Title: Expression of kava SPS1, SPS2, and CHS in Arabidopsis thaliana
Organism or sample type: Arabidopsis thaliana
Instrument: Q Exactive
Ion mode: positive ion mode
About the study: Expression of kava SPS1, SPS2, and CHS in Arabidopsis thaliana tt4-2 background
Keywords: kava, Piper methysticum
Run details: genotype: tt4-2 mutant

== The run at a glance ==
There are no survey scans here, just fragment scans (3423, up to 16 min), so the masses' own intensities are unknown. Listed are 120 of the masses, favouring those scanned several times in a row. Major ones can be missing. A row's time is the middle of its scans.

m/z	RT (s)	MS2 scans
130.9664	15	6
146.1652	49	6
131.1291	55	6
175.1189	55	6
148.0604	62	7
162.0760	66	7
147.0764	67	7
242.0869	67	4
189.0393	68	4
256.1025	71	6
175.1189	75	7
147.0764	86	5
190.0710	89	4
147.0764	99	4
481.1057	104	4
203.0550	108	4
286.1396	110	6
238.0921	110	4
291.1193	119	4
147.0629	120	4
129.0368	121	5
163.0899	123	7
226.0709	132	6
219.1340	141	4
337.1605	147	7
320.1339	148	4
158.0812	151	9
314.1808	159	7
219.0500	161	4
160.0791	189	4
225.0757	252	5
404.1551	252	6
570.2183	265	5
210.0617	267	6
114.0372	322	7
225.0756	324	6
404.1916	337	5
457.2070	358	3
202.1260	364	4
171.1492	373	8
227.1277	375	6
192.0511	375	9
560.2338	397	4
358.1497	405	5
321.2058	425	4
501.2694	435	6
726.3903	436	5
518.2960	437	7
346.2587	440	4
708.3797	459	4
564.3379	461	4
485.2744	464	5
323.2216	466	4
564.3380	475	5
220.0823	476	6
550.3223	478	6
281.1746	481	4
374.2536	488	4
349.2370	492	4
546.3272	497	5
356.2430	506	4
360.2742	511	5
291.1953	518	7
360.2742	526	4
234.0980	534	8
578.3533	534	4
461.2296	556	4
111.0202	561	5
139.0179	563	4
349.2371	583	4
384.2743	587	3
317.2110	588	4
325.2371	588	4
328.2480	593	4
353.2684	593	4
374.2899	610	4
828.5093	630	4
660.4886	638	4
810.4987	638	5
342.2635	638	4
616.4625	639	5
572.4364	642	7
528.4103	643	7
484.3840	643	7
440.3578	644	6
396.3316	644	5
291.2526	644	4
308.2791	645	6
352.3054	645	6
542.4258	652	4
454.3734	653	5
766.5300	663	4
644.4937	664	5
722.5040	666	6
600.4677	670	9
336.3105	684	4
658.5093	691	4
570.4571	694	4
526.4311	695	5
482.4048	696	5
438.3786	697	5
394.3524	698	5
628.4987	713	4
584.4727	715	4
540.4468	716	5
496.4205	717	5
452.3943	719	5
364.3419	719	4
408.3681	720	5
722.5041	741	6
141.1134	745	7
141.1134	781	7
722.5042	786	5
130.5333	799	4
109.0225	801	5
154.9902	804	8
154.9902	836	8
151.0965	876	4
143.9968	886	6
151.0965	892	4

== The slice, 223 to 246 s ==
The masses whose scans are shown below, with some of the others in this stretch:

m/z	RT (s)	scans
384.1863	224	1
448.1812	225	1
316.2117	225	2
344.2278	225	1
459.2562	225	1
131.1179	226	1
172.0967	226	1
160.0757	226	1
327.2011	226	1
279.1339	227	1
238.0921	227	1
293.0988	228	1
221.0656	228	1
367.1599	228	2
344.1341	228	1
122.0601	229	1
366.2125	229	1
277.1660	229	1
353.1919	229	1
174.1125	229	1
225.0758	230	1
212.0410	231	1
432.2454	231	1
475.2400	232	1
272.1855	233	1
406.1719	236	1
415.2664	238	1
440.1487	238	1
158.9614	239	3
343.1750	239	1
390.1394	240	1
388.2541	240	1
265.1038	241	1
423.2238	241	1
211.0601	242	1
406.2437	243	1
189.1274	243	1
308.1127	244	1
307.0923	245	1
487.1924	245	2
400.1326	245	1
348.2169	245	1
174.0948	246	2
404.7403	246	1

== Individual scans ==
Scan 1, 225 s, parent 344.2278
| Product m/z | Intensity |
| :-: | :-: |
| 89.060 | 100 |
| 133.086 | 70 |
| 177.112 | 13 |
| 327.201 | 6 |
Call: Likely heptaethylene glycol, OCCOCCOCCOCCOCCOCCOCCO (C14H30O8, [M+NH4]+). Likely class: Organooxygen compounds.
Peak assignments: 89.060: C4H9O2+ from *CCOCCO; 133.086: C6H13O3+ from *CCOCCOCCO; 177.112: C8H17O4+ from *CCOCCOCCOCCO; 327.201: C14H31O8+ loss of NH3
Chance of each structure for C14H30O8 [M+NH4]+: heptaethylene glycol, OCCOCCOCCOCCOCCOCCOCCO: 0.82; other: 0.18

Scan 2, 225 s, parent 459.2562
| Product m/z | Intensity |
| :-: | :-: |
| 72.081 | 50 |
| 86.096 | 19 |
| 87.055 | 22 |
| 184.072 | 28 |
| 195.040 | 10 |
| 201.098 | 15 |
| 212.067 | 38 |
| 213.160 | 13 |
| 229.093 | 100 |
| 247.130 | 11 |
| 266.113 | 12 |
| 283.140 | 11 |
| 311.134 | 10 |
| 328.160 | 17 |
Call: Likely formula C19H34N6O7 ([M+H]+, ion C19H35N6O7+).
Peak assignments: 72.081: C4H10N+; 86.096: C5H12N+; 87.055: C3H7N2O+; 195.040: C8H7N2O4+; 201.098: C7H13N4O3+; 212.067: C8H10N3O4+; 213.160: C11H21N2O2+; 229.093: C8H13N4O4+; 266.113: C12H16N3O4+; 283.140: C12H19N4O4+
Chance of each structure for C19H34N6O7 [M+H]+: CC(C)CC(NC(=O)C(NC(=O)C(CC(N)=O)NC(=O)C(N)CC(N)=O)C(C)C)C(=O)O (in silico): 0.12; CCC(C)C(NC(=O)C(NC(=O)C(CC(N)=O)NC(=O)C(N)CC(N)=O)C(C)C)C(=O)O (in silico): 0.04; other: 0.84

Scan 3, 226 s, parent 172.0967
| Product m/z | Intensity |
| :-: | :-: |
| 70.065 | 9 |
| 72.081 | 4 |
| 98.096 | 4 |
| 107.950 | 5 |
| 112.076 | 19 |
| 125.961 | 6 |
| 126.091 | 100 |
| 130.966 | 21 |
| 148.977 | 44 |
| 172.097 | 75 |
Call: Composition C8H14NO3+; not identified further.
Peak assignments: 70.065: C4H8N+; 72.081: C4H10N+; 98.096: C6H12N+ loss of C2H2O3; 112.076: C6H10NO+ loss of C2H4O2; 126.091: C7H12NO+ loss of CH2O2; 172.097: precursor

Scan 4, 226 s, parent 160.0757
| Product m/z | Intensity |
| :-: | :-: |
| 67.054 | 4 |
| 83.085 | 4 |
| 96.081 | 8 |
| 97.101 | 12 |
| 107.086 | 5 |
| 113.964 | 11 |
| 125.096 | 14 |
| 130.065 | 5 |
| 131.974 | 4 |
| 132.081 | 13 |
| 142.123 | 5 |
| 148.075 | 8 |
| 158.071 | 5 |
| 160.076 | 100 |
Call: Likely formula C10H9NO ([M+H]+, ion C10H10NO+).

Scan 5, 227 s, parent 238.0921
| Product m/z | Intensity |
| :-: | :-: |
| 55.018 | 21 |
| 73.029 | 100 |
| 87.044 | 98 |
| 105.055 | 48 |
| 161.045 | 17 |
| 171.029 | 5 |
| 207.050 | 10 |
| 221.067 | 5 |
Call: Composition C8H16NO7+; not identified further.
Peak assignments: 55.018: C3H3O+; 73.029: C3H5O2+; 87.044: C4H7O2+; 105.055: C4H9O3+; 161.045: C6H9O5+ loss of C2H7NO2; 171.029: C7H7O5+; 207.050: C7H11O7+ loss of CH5N; 221.067: C8H13O7+ loss of NH3

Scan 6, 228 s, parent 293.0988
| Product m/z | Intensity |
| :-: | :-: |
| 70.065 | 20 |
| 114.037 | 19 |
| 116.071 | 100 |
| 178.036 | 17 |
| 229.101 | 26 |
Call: Likely formula C11H20N2O3S2 ([M+H]+, ion C11H21N2O3S2+).
Peak assignments: 70.065: C4H8N+; 114.037: C5H8NS+; 116.071: C5H10NO2+; 178.036: C6H12NOS2+; 229.101: C10H17N2O2S+ loss of CH4OS

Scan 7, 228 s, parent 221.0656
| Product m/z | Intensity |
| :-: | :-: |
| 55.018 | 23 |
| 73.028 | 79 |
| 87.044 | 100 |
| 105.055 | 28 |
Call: Likely formula C8H12O7 ([M+H]+, ion C8H13O7+).
Peak assignments: 55.018: C3H3O+; 73.028: C3H5O2+; 87.044: C4H7O2+; 105.055: C4H9O3+

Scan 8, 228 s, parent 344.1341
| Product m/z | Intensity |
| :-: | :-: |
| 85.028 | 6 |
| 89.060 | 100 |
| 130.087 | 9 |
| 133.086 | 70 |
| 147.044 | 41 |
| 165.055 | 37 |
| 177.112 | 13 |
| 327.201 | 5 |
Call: [M+NH4]+ of C15H18O8; probably O=C(O)C=Cc1ccc(OC2OC(CO)C(O)C(O)C2O)cc1 or a near isomer.
Peak assignments: 85.028: C4H5O2+; 89.060: C4H9O2+; 133.086: C6H13O3+; 147.044: C9H7O2+; 165.055: C9H9O3+; 177.112: C8H17O4+
Chance of each structure for C15H18O8 [M+NH4]+: O=C(O)C=Cc1ccc(OC2OC(CO)C(O)C(O)C2O)cc1: 0.37; O=C(C=Cc1ccccc1O)OC1OC(CO)C(O)C(O)C1O: 0.10; Coumaroyl Hexoside, O=C(C=Cc1ccc(O)cc1)OC1OC(CO)C(O)C(O)C1O: 0.06; other: 0.47

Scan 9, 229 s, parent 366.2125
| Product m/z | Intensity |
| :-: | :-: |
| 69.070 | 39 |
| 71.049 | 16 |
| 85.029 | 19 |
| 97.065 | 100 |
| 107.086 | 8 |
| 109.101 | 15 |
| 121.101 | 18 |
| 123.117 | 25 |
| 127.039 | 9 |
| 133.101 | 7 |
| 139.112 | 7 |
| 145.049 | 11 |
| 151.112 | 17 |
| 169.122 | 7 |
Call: Likely formula C16H28O8 ([M+NH4]+, ion C16H32NO8+).
Peak assignments: 69.070: C5H9+; 71.049: C4H7O+; 85.029: C4H5O2+; 97.065: C6H9O+; 107.086: C8H11+; 109.101: C8H13+; 121.101: C9H13+; 123.117: C9H15+; 127.039: C6H7O3+; 133.101: C10H13+; 139.112: C9H15O+; 145.049: C6H9O4+; 151.112: C10H15O+; 169.122: C10H17O2+

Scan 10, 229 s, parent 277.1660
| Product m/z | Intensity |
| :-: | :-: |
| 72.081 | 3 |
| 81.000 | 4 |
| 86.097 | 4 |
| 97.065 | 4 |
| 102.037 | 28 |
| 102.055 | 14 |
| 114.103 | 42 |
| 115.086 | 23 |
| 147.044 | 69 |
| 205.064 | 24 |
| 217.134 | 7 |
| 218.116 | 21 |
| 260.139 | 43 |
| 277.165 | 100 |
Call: Likely Coumaroyl agmatine, NC(N)=NCCCCNC(=O)C=Cc1ccc(O)cc1 (C14H20N4O2, [M+H]+).
Peak assignments: 72.081: C4H10N+; 86.097: C5H12N+; 97.065: C6H9O+; 102.055: C4H8NO2+; 114.103: C5H12N3+ from *CCCCN=C(N)N; 115.086: C5H11N2O+; 147.044: C9H7O2+ coumaroyl acylium; 217.134: C13H17N2O+ loss of CH4N2O; 218.116: C11H14N4O+•; 260.139: C14H18N3O2+ loss of NH3; 277.165: precursor
Chance of each structure for C14H20N4O2 [M+H]+: Coumaroyl agmatine, NC(N)=NCCCCNC(=O)C=Cc1ccc(O)cc1: 0.79; other: 0.21

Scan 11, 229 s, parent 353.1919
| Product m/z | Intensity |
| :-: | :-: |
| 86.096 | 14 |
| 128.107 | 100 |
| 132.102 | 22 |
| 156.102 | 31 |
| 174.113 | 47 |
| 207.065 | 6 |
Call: Likely formula C14H25NO8 ([M+NH4]+, ion C14H29N2O8+). Likely class: Carboxylic acids and derivatives.
Peak assignments: 86.096: C5H12N+; 128.107: C7H14NO+; 132.102: C6H14NO2+; 156.102: C8H14NO2+; 174.113: C8H16NO3+; 207.065: C11H11O4+

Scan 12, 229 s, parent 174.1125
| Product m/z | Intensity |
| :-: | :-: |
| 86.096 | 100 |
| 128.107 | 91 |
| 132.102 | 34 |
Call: Composition C8H16NO3+; not identified further. Likely class: Carboxylic acids and derivatives.
Peak assignments: 86.096: C5H12N+ loss of C3H4O3; 128.107: C7H14NO+ loss of CH2O2; 132.102: C6H14NO2+ loss of C2H2O

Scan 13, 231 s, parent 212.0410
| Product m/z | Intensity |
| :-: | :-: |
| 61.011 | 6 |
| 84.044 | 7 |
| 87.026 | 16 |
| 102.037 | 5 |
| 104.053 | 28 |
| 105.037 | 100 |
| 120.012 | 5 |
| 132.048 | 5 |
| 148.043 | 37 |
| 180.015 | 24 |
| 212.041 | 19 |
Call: Likely formula C6H13NO3S2 ([M+H]+, ion C6H14NO3S2+).
Peak assignments: 61.011: C2H5S+; 84.044: C4H6NO+; 87.026: C4H7S+; 102.037: C4H8NS+; 104.053: C4H10NS+; 105.037: C4H9OS+; 120.012: C3H6NO2S+ loss of C3H8OS; 132.048: C5H10NOS+ loss of CH4O2S; 148.043: C5H10NO2S+ loss of CH4OS; 180.015: C5H10NO2S2+ loss of CH4O; 212.041: precursor

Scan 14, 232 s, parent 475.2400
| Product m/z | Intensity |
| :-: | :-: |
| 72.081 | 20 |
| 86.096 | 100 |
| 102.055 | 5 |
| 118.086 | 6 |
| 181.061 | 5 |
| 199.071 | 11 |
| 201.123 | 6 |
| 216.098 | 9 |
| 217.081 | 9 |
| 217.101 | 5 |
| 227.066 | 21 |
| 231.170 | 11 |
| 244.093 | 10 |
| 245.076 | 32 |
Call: Likely formula C20H34N4O9 ([M+H]+, ion C20H35N4O9+).
Peak assignments: 72.081: C4H10N+; 86.096: C5H12N+; 102.055: C4H8NO2+; 118.086: C5H12NO2+; 181.061: C8H9N2O3+; 199.071: C8H11N2O4+; 201.123: C9H17N2O3+; 216.098: C8H14N3O4+; 217.081: C8H13N2O5+; 217.101: C17H13+; 227.066: C9H11N2O5+; 231.170: C11H23N2O3+; 244.093: C9H14N3O5+

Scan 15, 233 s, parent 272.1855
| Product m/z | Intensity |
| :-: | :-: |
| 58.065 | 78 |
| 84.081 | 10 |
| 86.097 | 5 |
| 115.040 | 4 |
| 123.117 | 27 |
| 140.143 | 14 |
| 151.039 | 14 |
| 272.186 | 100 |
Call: Likely formula C14H25NO4 ([M+H]+, ion C14H26NO4+). Likely class: Fatty Acyls.
Peak assignments: 58.065: C3H8N+; 84.081: C5H10N+; 86.097: C5H12N+; 115.040: C5H7O3+; 123.117: C9H15+; 140.143: C9H18N+; 272.186: precursor
Chance of each structure for C14H25NO4 [M+H]+: COC(=O)CCC(=O)OC1CC(C)(C)NC(C)(C)C1: 0.25; CC1(C)CC(OC(=O)CCCC(=O)O)CC(C)(C)N1: 0.23; CC(CC(=O)OC1CC(C)(C)NC(C)(C)C1)C(=O)O: 0.04; other: 0.48

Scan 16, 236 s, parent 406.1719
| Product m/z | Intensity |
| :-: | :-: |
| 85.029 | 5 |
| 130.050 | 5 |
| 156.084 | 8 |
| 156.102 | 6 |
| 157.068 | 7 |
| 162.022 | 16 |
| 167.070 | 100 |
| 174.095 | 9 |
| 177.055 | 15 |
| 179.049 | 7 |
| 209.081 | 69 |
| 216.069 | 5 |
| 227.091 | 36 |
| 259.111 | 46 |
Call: Likely formula C17H24O10 ([M+NH4]+, ion C17H28NO10+).
Peak assignments: 85.029: C4H5O2+; 156.102: C8H14NO2+; 167.070: C9H11O3+; 177.055: C10H9O3+; 179.049: C13H7O+; 209.081: C11H13O4+; 227.091: C11H15O5+
Chance of each structure for C17H24O10 [M+NH4]+: COc1cc(CCC(=O)O)cc(OC)c1OC1OC(CO)C(O)C(O)C1O (in silico): 0.16; COc1cc(CCC(=O)OC2OC(CO)C(O)C(O)C2O)cc(OC)c1O (in silico): 0.03; other: 0.81

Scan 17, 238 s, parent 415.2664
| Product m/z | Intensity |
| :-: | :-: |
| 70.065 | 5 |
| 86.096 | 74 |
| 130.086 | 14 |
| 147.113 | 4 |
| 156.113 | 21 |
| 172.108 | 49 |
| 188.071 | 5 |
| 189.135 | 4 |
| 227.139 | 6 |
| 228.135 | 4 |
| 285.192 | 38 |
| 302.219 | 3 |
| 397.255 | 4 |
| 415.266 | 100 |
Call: Likely formula C18H34N6O5 ([M+H]+, ion C18H35N6O5+). Likely class: Polypeptides.
Peak assignments: 70.065: C4H8N+; 86.096: C5H12N+; 130.086: C6H12NO2+; 147.113: C6H15N2O2+; 156.113: C7H14N3O+; 172.108: C7H14N3O2+; 188.071: C11H10NO2+; 189.135: C7H17N4O2+; 227.139: C11H19N2O3+; 228.135: C10H18N3O3+; 285.192: C13H25N4O3+; 302.219: C13H28N5O3+; 397.255: C18H33N6O4+ loss of H2O; 415.266: precursor

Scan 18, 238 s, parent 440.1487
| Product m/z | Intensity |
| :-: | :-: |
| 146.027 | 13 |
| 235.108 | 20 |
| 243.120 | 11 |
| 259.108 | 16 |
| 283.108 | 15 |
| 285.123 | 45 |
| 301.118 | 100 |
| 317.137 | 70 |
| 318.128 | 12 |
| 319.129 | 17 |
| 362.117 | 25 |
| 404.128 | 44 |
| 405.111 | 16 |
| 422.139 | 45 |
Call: Likely formula C19H25N3O7S ([M+H]+, ion C19H26N3O7S+).
Peak assignments: 146.027: C5H8NO2S+; 235.108: C12H15N2O3+; 243.120: C16H19S+; 259.108: C14H15N2O3+; 283.108: C16H15N2O3+; 285.123: C16H17N2O3+; 301.118: C16H17N2O4+; 317.137: C16H19N3O4+•; 318.128: C16H20N3O2S+; 319.129: C16H19N2O5+; 362.117: C17H20N3O4S+ loss of C2H6O3; 404.128: C19H22N3O5S+ loss of 2 H2O; 405.111: C19H21N2O6S+ loss of H2O + NH3; 422.139: C19H24N3O6S+ loss of H2O

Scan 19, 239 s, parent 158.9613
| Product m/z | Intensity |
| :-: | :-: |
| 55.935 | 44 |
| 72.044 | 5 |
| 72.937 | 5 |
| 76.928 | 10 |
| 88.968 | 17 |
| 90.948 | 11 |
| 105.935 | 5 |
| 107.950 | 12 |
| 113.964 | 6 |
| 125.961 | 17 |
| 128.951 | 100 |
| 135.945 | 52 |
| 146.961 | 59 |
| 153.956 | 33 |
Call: Likely salt cluster ion.

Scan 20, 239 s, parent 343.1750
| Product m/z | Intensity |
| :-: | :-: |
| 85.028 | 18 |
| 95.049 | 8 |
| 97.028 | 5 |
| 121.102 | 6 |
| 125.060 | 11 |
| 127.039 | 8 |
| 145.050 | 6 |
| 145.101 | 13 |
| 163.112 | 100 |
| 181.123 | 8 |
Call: Likely formula C17H26O7 ([M+H]+, ion C17H27O7+).
Peak assignments: 85.028: C4H5O2+; 95.049: C6H7O+; 97.028: C5H5O2+; 121.102: C9H13+; 125.060: C7H9O2+; 127.039: C6H7O3+; 145.050: C6H9O4+; 145.101: C11H13+; 163.112: C11H15O+; 181.123: C11H17O2+
Chance of each structure for C17H26O7 [M+H]+: Jasmolone glucoside, CCC=CCC1=C(C)C(OC2OC(CO)C(O)C(O)C2O)CC1=O: 0.13; other: 0.87

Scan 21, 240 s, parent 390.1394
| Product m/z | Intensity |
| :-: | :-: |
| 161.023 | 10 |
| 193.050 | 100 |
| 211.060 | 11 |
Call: Likely formula C16H20O10 ([M+NH4]+, ion C16H24NO10+).
Peak assignments: 161.023: C9H5O3+; 193.050: C10H9O4+; 211.060: C10H11O5+

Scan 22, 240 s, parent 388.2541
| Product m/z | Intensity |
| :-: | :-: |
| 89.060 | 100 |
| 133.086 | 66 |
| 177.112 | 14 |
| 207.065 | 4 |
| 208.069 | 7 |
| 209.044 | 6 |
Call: Best structure, with high confidence: Octaethylene glycol, OCCOCCOCCOCCOCCOCCOCCOCCO (C16H34O9, [M+NH4]+). Likely class: Organooxygen compounds.
Peak assignments: 89.060: C4H9O2+ from *CCOCCO; 133.086: C6H13O3+ from *CCOCCOCCO; 177.112: C8H17O4+ from *CCOCCOCCOCCO
Chance of each structure for C16H34O9 [M+NH4]+: Octaethylene glycol, OCCOCCOCCOCCOCCOCCOCCOCCO: 0.91; other: 0.09

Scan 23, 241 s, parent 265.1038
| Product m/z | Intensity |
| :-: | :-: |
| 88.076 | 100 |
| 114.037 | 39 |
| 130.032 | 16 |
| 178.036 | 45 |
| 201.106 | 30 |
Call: Likely formula C10H20N2O2S2 ([M+H]+, ion C10H21N2O2S2+).
Peak assignments: 88.076: C4H10NO+; 114.037: C5H8NS+; 130.032: C5H8NOS+; 178.036: C6H12NOS2+ loss of C4H9NO; 201.106: C9H17N2OS+ loss of CH4OS
Chance of each structure for C10H20N2O2S2 [M+H]+: N-(4-methylsulfinylbutyl)morpholine-4-carbothioamide, CS(=O)CCCCNC(=S)N1CCOCC1: 0.19; other: 0.81

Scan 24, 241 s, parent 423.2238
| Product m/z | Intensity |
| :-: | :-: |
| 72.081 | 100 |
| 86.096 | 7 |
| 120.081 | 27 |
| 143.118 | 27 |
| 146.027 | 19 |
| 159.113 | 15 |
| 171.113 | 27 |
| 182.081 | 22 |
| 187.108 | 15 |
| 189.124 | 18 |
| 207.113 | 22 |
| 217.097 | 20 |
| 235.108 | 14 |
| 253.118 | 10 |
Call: Likely formula C20H30N4O6 ([M+H]+, ion C20H31N4O6+).
Peak assignments: 72.081: C4H10N+; 86.096: C5H12N+; 120.081: C8H10N+; 143.118: C7H15N2O+; 159.113: C7H15N2O2+; 171.113: C8H15N2O2+; 182.081: C9H12NO3+; 187.108: C8H15N2O3+; 189.124: C8H17N2O3+; 207.113: C11H15N2O2+; 217.097: C12H13N2O2+; 235.108: C12H15N2O3+; 253.118: C12H17N2O4+

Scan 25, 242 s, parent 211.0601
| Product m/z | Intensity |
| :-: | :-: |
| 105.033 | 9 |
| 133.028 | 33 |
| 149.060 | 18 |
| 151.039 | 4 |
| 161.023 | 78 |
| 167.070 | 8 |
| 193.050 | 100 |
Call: Likely formula C10H10O5 ([M+H]+, ion C10H11O5+).
Peak assignments: 105.033: C7H5O+; 133.028: C8H5O2+ loss of C2H6O3; 149.060: C9H9O2+ loss of CH2O3; 151.039: C8H7O3+ loss of C2H4O2; 161.023: C9H5O3+; 167.070: C9H11O3+ loss of CO2; 193.050: C10H9O4+ loss of H2O
Chance of each structure for C10H10O5 [M+H]+: Hydroxyferulic acid, COc1cc(C=CC(=O)O)cc(O)c1O: 0.48; 2,4-dihydroxy-5-methoxy-cinnamic acid, COc1cc(C=CC(=O)O)c(O)cc1O: 0.05; COC1=C(O)C=CC(C=CC(=O)O)C1=O (in silico): 0.03; other: 0.44

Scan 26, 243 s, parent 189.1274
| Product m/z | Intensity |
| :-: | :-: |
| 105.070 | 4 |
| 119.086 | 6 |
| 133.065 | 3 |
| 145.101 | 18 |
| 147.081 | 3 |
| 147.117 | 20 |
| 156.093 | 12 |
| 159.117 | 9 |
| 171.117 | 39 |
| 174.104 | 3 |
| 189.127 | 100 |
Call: Composition C13H17O+; not identified further.
Peak assignments: 105.070: C8H9+ loss of C5H8O; 119.086: C9H11+ loss of C4H6O; 133.065: C9H9O+ loss of C4H8; 145.101: C11H13+ loss of C2H4O; 147.081: C10H11O+ loss of C3H6; 147.117: C11H15+ loss of C2H2O; 156.093: C12H12+•; 159.117: C12H15+ loss of CH2O; 171.117: C13H15+ loss of H2O; 189.127: precursor

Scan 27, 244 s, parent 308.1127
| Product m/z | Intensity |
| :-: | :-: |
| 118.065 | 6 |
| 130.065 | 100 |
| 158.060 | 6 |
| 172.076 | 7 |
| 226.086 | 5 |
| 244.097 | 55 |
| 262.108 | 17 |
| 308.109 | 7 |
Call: Composition C15H18NO6+; not identified further.
Peak assignments: 118.065: C8H8N+; 130.065: C9H8N+; 158.060: C10H8NO+; 172.076: C11H10NO+; 226.086: C14H12NO2+; 244.097: C14H14NO3+ loss of CH2O2 + H2O; 262.108: C14H16NO4+ loss of CH2O2

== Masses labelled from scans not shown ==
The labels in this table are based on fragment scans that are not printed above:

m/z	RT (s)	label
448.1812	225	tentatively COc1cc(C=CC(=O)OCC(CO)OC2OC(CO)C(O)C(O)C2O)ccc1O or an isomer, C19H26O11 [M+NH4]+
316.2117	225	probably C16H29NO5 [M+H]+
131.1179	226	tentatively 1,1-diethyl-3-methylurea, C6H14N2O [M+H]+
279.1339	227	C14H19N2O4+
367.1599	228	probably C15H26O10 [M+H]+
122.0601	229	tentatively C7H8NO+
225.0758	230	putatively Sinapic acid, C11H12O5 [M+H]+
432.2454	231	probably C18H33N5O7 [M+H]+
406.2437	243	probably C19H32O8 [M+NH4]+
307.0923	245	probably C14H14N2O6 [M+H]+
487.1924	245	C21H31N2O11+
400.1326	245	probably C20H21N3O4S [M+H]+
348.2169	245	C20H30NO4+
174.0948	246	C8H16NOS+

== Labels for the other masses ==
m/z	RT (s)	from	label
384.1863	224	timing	probably [M+NH4]+ of the molecule that gives 367.1599 (C15H26O10)
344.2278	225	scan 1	likely heptaethylene glycol, C14H30O8 [M+NH4]+, usually a lab contaminant
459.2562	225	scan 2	probably C19H34N6O7 [M+H]+
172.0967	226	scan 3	C8H14NO3+
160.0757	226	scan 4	probably C10H9NO [M+H]+
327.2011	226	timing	probably [M+H]+ of the molecule that gives 344.2278 (likely heptaethylene glycol), usually a lab contaminant
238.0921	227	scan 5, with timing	probably [M+NH4]+ of the molecule that gives 221.0656 (C8H12O7)
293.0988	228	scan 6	probably C11H20N2O3S2 [M+H]+
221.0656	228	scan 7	probably C8H12O7 [M+H]+
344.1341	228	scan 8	likely O=C(O)C=Cc1ccc(OC2OC(CO)C(O)C(O)C2O)cc1 or an isomer, C15H18O8 [M+NH4]+
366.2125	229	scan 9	probably C16H28O8 [M+NH4]+
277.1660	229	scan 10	likely Coumaroyl agmatine, C14H20N4O2 [M+H]+
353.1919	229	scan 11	probably C14H25NO8 [M+NH4]+
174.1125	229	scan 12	C8H16NO3+
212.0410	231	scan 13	probably C6H13NO3S2 [M+H]+
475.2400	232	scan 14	probably C20H34N4O9 [M+H]+
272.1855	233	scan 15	probably C14H25NO4 [M+H]+
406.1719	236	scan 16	probably C17H24O10 [M+NH4]+
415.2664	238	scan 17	probably C18H34N6O5 [M+H]+
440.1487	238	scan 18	probably C19H25N3O7S [M+H]+
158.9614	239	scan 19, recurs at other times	probably a salt cluster ion (perhaps background, or a peak's tail)
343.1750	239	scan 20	probably C17H26O7 [M+H]+
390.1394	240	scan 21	probably C16H20O10 [M+NH4]+
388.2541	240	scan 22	Octaethylene glycol, C16H34O9 [M+NH4]+, usually a lab contaminant
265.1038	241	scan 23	probably C10H20N2O2S2 [M+H]+
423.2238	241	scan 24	probably C20H30N4O6 [M+H]+
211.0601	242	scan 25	probably C10H10O5 [M+H]+
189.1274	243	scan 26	C13H17O+
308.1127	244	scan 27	C15H18NO6+
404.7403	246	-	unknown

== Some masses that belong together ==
- At 225 s, 2 masses probably come from one molecule, likely heptaethylene glycol (C14H30O8), usually a lab contaminant: 344.2278 [M+NH4]+ and 327.2011 [M+H]+.
- At 228 s, 2 masses probably come from one molecule, C8H12O7: 221.0656 [M+H]+ and 238.0921 [M+NH4]+.
- At 228 s, 2 masses probably come from one molecule, C15H26O10: 367.1599 [M+H]+ and 384.1863 [M+NH4]+.